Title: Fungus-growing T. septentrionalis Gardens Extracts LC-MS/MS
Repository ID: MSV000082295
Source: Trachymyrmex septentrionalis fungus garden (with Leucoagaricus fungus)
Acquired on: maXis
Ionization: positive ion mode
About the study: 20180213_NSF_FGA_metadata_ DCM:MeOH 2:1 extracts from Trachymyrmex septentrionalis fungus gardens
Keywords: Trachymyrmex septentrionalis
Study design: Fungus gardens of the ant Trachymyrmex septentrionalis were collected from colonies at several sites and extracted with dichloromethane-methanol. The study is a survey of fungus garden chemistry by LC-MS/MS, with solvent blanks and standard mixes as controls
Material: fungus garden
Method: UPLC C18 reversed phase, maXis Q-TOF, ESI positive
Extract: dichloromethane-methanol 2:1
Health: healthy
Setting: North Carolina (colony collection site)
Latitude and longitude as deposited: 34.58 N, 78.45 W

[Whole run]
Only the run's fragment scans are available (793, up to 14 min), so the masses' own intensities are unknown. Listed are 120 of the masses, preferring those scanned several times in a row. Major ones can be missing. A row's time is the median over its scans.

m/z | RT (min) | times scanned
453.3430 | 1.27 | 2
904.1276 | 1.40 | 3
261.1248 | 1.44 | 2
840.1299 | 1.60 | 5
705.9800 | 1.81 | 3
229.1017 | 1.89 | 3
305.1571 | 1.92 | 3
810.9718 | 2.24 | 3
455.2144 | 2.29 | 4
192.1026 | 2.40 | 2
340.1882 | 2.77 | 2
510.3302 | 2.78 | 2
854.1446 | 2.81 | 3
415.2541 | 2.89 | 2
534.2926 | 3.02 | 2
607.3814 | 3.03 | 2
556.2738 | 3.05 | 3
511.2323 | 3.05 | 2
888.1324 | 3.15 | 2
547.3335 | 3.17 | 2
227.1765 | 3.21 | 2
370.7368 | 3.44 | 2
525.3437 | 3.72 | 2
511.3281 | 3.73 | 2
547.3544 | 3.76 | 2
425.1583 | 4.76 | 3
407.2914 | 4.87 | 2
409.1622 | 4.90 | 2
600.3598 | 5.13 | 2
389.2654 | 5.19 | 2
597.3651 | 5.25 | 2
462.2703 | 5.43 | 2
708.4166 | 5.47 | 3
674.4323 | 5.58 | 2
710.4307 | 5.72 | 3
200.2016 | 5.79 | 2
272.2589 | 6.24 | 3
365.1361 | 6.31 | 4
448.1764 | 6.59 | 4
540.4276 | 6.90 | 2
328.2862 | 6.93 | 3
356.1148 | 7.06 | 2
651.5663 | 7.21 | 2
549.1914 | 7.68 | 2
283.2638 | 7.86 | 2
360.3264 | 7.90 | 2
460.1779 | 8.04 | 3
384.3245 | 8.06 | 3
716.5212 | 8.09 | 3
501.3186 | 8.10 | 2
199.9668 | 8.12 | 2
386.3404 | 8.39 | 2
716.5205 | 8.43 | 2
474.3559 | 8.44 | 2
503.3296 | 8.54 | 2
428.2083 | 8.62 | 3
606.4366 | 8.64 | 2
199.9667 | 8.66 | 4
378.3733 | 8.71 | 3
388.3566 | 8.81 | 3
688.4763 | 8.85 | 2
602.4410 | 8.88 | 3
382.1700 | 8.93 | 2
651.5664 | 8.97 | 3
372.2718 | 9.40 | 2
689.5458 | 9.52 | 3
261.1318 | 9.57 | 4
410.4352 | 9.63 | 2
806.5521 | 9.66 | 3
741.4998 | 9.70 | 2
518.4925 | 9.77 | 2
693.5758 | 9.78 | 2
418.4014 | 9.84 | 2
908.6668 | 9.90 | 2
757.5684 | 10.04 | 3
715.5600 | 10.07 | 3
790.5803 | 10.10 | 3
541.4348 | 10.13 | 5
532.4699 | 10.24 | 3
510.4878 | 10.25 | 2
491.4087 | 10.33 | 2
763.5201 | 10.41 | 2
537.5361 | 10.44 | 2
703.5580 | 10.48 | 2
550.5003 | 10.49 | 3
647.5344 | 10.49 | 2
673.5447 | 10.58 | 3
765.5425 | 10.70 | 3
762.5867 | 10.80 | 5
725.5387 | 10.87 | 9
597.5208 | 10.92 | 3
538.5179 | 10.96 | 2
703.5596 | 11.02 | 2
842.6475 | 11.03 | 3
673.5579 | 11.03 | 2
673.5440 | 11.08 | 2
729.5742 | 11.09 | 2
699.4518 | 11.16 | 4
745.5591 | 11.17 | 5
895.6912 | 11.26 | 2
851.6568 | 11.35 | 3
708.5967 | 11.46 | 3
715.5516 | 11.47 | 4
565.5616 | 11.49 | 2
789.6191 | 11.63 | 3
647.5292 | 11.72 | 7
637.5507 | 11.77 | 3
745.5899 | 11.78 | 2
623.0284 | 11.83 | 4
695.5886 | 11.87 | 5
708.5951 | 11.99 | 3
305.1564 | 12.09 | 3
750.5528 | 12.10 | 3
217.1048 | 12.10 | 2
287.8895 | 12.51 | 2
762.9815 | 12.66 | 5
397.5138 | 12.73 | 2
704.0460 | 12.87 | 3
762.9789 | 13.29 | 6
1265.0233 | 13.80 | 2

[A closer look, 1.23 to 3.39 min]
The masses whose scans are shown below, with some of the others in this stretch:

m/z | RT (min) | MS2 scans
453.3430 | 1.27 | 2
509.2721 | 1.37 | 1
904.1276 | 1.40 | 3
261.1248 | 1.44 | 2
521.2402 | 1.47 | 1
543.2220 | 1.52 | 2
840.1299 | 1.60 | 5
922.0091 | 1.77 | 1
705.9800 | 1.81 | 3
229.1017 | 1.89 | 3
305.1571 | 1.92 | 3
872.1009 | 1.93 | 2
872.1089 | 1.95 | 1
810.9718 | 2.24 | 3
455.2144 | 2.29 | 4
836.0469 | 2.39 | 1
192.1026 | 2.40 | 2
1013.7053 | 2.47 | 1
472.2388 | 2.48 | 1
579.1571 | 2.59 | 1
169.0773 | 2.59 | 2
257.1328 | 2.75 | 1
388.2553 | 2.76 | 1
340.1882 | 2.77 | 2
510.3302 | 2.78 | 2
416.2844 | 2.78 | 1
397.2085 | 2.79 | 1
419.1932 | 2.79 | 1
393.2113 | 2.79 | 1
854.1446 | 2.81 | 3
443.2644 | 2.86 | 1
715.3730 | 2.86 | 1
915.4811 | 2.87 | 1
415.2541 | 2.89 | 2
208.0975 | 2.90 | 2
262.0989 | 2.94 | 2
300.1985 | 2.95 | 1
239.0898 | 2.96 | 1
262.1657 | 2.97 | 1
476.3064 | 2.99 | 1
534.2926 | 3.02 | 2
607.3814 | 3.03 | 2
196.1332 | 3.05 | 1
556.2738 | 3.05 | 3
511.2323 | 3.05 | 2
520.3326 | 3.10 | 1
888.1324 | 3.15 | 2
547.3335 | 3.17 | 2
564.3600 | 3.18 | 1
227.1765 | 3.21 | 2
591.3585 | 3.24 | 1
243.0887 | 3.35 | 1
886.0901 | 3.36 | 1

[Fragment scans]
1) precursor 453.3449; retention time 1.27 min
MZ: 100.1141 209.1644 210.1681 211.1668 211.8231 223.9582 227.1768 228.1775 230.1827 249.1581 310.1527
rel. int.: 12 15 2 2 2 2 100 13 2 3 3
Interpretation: Ion formula probably C24H45N4O4+.

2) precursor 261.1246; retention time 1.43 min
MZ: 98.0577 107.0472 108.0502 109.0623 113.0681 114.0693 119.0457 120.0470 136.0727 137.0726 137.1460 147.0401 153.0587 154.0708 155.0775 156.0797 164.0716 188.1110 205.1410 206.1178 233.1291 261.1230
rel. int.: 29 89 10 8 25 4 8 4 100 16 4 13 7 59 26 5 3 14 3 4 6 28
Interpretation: Ion formula C14H17N2O3+; adduct and structure open. A better scan would help confirm this. Much of the strong signal is not assigned to this ion.

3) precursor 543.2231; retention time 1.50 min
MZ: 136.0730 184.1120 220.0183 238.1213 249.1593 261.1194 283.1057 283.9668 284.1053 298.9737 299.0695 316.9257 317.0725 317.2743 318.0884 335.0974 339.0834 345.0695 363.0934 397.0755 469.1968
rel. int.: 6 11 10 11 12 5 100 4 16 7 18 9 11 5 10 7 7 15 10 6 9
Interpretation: Ion formula C28H32N4NaO6+; adduct and structure open. Another ion of the same compound would help confirm this.

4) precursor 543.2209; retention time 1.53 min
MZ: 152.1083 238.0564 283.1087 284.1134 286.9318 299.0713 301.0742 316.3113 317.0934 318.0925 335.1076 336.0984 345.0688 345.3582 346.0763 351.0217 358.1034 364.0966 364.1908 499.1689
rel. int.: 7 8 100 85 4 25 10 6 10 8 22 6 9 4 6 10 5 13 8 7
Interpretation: Ion formula C28H32N4NaO6+; adduct and structure open. Another ion of the same compound would help confirm this.

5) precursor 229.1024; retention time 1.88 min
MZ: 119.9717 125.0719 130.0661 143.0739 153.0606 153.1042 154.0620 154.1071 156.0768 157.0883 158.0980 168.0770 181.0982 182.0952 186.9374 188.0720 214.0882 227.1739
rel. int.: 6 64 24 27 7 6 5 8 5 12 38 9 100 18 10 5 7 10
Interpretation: Neutral losses: CH4S to 181.0982. Tentatively cyclo(methionylpropyl), CSCCC1NC(=O)C2CCCN2C1=O or a related isomer (C10H16N2O2S, [M+H]+). Class: Carboxylic acids and derivatives.

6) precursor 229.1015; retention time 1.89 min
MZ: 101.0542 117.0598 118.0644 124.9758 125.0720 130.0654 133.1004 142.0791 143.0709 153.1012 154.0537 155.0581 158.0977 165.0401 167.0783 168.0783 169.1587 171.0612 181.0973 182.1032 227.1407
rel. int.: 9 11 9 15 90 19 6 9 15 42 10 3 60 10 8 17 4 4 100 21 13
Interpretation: Neutral losses: CH4S to 181.0973. Tentatively cyclo(methionylpropyl), CSCCC1NC(=O)C2CCCN2C1=O or a related isomer (C10H16N2O2S, [M+H]+). Class: Carboxylic acids and derivatives. A better scan would help confirm this.

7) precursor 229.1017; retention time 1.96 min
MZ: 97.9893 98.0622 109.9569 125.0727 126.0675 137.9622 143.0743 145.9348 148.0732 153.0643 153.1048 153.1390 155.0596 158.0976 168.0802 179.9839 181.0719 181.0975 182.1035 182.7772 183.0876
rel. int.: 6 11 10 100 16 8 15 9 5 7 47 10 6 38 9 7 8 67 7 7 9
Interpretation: Neutral losses: CH4S to 181.0975. Ion formula C10H17N2O2S+; adduct and structure open. A better scan would help confirm this.

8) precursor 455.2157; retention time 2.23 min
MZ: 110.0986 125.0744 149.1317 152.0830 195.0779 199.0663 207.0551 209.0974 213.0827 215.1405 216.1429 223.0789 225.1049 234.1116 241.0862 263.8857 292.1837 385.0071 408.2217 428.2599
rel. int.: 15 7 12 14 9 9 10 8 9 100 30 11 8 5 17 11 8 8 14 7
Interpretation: Likely formula C20H30N4O8 ([M+H]+, ion C20H31N4O8+). A better scan would help confirm this.
Chance of each structure for C20H30N4O8 [M+H]+: CC(C)C(NC(=O)C1CCCN1C(=O)C(CCC(=O)O)NC(=O)C1CCC(=O)N1)C(=O)O (in silico), p=16%; not listed, p=84%

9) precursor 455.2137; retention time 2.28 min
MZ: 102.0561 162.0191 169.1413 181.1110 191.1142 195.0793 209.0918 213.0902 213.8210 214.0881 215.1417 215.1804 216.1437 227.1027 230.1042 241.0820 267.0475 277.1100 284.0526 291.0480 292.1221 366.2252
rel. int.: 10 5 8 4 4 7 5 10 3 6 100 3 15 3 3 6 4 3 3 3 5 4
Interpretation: Likely formula C20H30N4O8 ([M+H]+, ion C20H31N4O8+). Class: Polypeptides. A better scan would help confirm this.
Chance of each structure for C20H30N4O8 [M+H]+: CC(C)C(NC(=O)C1CCCN1C(=O)C(CCC(=O)O)NC(=O)C1CCC(=O)N1)C(=O)O (in silico), p=20%; not listed, p=80%

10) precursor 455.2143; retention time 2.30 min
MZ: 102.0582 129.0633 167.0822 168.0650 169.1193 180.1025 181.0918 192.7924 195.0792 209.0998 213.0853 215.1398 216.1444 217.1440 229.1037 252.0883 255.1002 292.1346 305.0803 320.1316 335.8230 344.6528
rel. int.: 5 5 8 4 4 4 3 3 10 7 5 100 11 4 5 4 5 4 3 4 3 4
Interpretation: Likely formula C20H30N4O8 ([M+H]+, ion C20H31N4O8+). Class: Polypeptides.
Chance of each structure for C20H30N4O8 [M+H]+: CC(C)C(NC(=O)C1CCCN1C(=O)C(CCC(=O)O)NC(=O)C1CCC(=O)N1)C(=O)O (in silico), p=22%; not listed, p=78%

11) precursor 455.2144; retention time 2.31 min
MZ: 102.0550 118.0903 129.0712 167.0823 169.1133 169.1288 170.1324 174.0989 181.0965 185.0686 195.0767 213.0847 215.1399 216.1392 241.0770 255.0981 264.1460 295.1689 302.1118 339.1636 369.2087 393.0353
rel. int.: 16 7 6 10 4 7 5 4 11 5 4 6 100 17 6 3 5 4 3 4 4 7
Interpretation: Likely formula C20H30N4O8 ([M+H]+, ion C20H31N4O8+). Class: Polypeptides.
Chance of each structure for C20H30N4O8 [M+H]+: CC(C)C(NC(=O)C1CCCN1C(=O)C(CCC(=O)O)NC(=O)C1CCC(=O)N1)C(=O)O (in silico), p=22%; not listed, p=78%

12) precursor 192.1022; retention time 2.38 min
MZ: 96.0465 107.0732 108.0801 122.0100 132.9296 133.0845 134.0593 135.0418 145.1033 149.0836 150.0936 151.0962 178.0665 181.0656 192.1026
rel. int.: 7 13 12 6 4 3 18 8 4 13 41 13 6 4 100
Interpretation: Ion formula C11H14NO2+; adduct and structure open. A better scan would help confirm this.

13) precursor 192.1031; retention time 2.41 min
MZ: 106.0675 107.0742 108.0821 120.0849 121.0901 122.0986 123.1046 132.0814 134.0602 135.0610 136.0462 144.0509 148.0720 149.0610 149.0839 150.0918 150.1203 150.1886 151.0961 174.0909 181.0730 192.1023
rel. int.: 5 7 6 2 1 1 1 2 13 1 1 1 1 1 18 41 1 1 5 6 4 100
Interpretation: Ion formula C11H14NO2+; adduct and structure open. Class: Pyridines and derivatives.

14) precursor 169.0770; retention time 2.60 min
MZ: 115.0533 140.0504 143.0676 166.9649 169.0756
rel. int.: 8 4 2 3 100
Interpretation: Likely formula C11H8N2 ([M+H]+, ion C11H9N2+).

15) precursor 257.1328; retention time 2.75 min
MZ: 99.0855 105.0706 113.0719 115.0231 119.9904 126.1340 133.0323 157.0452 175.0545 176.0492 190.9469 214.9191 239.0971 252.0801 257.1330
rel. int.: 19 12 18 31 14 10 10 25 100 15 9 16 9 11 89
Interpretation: Low-mass fragments fit 113.0719 C5H9N2O+, 105.0706 C8H9+.

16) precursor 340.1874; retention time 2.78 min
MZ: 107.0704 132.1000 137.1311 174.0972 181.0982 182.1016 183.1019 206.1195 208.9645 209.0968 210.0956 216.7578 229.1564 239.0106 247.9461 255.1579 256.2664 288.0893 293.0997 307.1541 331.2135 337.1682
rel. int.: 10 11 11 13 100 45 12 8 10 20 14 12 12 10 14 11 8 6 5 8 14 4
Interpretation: Ion formula probably C16H26N3O5+.

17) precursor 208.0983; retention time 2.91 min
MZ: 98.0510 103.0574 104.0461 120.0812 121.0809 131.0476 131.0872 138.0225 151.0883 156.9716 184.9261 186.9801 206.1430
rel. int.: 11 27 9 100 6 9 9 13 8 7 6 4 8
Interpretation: Low-mass fragments fit 120.0812 C8H10N+. Ranked ion formulas (unconfirmed): C8H18NO3S+, score 0.19.

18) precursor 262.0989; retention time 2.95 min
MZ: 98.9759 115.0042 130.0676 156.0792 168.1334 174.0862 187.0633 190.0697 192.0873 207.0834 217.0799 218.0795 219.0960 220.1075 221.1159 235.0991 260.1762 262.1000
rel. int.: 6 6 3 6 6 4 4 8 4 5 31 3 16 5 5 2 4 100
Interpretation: Ion formula probably C16H12N3O+. A better scan would help confirm this.

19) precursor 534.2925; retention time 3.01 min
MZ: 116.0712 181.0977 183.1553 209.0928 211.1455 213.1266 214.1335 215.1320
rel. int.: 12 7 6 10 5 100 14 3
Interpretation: Ion formula probably C26H40N5O7+. A better scan would help confirm this.

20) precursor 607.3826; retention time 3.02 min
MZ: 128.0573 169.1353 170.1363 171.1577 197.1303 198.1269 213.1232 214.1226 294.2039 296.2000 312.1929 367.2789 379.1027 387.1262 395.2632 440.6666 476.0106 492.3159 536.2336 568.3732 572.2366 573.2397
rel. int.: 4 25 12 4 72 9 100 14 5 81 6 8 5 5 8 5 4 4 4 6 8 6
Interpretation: Likely formula C30H50N6O7 ([M+H]+, ion C30H51N6O7+). Class: Polypeptides.
Chance of each structure for C30H50N6O7 [M+H]+: CC(C)C(NC(=O)C1CCCN1)C(=O)NC(C(=O)NC(C(=O)N1CCCC1C(=O)N1CCCC1C(=O)O)C(C)C)C(C)C, p=38%; not listed, p=62%

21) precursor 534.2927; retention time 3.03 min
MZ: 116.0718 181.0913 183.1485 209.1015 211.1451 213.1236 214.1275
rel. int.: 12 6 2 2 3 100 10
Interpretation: Ion formula probably C26H40N5O7+. Class: Polypeptides.

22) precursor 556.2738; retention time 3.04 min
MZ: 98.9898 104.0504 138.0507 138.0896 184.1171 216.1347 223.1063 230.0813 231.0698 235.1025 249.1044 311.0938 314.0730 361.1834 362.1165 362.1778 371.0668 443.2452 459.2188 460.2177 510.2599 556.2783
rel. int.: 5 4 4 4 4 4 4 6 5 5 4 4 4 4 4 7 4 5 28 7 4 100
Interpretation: Likely formula C26H39N5O7 ([M+Na]+, ion C26H39N5NaO7+). Another ion of the same compound would help confirm this.

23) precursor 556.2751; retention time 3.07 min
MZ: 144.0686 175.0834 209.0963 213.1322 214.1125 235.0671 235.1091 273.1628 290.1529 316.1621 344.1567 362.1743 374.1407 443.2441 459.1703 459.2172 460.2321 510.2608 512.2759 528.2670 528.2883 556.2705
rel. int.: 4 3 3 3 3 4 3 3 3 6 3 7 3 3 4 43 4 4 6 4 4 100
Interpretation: Ion formula probably C26H39N5NaO7+. Another ion of the same compound would help confirm this.

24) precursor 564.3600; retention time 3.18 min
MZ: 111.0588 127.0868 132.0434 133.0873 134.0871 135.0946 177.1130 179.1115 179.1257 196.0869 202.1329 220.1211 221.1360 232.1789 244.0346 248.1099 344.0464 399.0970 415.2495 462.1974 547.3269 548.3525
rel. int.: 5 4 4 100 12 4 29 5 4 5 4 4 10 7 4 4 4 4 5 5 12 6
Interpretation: Likely dodecaethylene glycol, OCCOCCOCCOCCOCCOCCOCCOCCOCCOCCOCCOCCO (C24H50O13, [M+NH4]+). Class: Organooxygen compounds.
Chance of each structure for C24H50O13 [M+NH4]+: dodecaethylene glycol, OCCOCCOCCOCCOCCOCCOCCOCCOCCOCCOCCOCCO, p=80%; not listed, p=20%

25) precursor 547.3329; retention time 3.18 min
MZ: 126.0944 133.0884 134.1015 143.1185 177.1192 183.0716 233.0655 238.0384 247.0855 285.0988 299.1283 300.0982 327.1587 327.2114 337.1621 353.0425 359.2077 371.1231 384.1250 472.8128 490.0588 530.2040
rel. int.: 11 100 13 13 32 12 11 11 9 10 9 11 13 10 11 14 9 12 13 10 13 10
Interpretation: Appears at about the same time as scan 24, and the two masses fit one molecule, C24H50O13, as [M+NH4]+ there and [M+H]+ here. So this ion is probably C24H51O13+.

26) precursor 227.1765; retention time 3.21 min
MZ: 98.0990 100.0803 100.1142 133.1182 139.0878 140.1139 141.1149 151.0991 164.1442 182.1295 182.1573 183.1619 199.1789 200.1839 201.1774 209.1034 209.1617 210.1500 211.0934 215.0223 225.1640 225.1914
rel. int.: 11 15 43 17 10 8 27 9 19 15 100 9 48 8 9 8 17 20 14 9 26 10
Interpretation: Neutral losses: NH3 to 210.1500. Ion formula probably C12H23N2O2+. A better scan would help confirm this. Much of the strong signal is not assigned to this ion.

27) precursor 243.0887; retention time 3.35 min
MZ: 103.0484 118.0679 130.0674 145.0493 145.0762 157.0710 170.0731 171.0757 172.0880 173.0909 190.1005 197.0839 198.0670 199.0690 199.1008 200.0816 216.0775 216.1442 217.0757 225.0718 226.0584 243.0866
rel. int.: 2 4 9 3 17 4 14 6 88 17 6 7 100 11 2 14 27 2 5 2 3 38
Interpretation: C12H10N4O2, seen as [M+H]+. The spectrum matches lumichrome, Cc1cc2nc3[nH]c(=O)[nH]c(=O)c3nc2cc1C (MSI level 2). (Organoheterocyclic compounds > Pteridines and derivatives)

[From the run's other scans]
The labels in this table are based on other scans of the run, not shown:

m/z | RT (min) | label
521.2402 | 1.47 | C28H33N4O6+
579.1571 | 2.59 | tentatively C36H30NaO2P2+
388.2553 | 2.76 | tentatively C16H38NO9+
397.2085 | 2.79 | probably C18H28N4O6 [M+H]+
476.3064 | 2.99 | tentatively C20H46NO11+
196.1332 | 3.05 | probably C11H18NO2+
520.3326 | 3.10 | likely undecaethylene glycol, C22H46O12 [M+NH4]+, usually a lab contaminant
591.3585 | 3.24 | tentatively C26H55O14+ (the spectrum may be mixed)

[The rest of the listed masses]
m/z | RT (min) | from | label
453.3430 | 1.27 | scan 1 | tentatively C24H45N4O4+
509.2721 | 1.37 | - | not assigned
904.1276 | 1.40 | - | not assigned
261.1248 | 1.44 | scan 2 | probably C14H17N2O3+ (the spectrum may be mixed)
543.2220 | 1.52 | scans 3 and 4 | probably C28H32N4NaO6+
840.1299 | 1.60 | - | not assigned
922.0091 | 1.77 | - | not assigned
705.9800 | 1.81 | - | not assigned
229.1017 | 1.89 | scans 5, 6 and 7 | tentatively cyclo(methionylpropyl) or an isomer, C10H16N2O2S [M+H]+
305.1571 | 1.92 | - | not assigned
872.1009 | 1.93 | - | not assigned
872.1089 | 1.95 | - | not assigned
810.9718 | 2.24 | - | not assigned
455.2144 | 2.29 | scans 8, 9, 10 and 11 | probably C20H30N4O8 [M+H]+
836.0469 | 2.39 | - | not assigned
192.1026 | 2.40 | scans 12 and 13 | probably C11H14NO2+
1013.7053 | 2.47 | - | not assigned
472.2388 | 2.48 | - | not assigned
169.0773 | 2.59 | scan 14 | probably C11H8N2 [M+H]+
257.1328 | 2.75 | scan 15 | not assigned
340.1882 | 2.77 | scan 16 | tentatively C16H26N3O5+
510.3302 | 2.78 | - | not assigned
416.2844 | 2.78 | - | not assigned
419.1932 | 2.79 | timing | probably [M+Na]+ of the molecule that gives 397.2085 (C18H28N4O6)
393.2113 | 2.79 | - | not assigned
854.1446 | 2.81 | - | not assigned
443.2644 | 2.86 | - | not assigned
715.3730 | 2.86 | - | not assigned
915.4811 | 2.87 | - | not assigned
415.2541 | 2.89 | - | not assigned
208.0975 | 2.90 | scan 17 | not assigned
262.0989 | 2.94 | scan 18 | tentatively C16H12N3O+
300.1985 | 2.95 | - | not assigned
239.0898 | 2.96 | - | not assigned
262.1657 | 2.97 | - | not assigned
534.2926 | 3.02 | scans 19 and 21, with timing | probably [M+H]+ of the molecule that gives 556.2738 (C26H39N5O7)
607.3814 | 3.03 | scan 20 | probably C30H50N6O7 [M+H]+
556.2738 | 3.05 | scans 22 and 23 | probably C26H39N5O7 [M+Na]+
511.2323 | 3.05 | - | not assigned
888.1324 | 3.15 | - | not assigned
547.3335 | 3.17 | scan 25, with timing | probably [M+H]+ of the molecule that gives 564.3600 (likely dodecaethylene glycol), usually a lab contaminant
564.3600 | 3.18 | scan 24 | likely dodecaethylene glycol, C24H50O13 [M+NH4]+, usually a lab contaminant
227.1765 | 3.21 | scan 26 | tentatively C12H23N2O2+ (the spectrum may be mixed)
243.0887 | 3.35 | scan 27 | putatively lumichrome, C12H10N4O2 [M+H]+
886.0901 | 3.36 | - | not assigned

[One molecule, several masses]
- At 2.79 min, 2 masses probably come from one molecule, C18H28N4O6: 397.2085 [M+H]+ and 419.1932 [M+Na]+.
- At 3.05 min, 2 masses probably come from one molecule, C26H39N5O7: 556.2738 [M+Na]+ and 534.2926 [M+H]+.
- At 3.18 min, 2 masses probably come from one molecule, likely dodecaethylene glycol (C24H50O13), usually a lab contaminant: 564.3600 [M+NH4]+ and 547.3335 [M+H]+.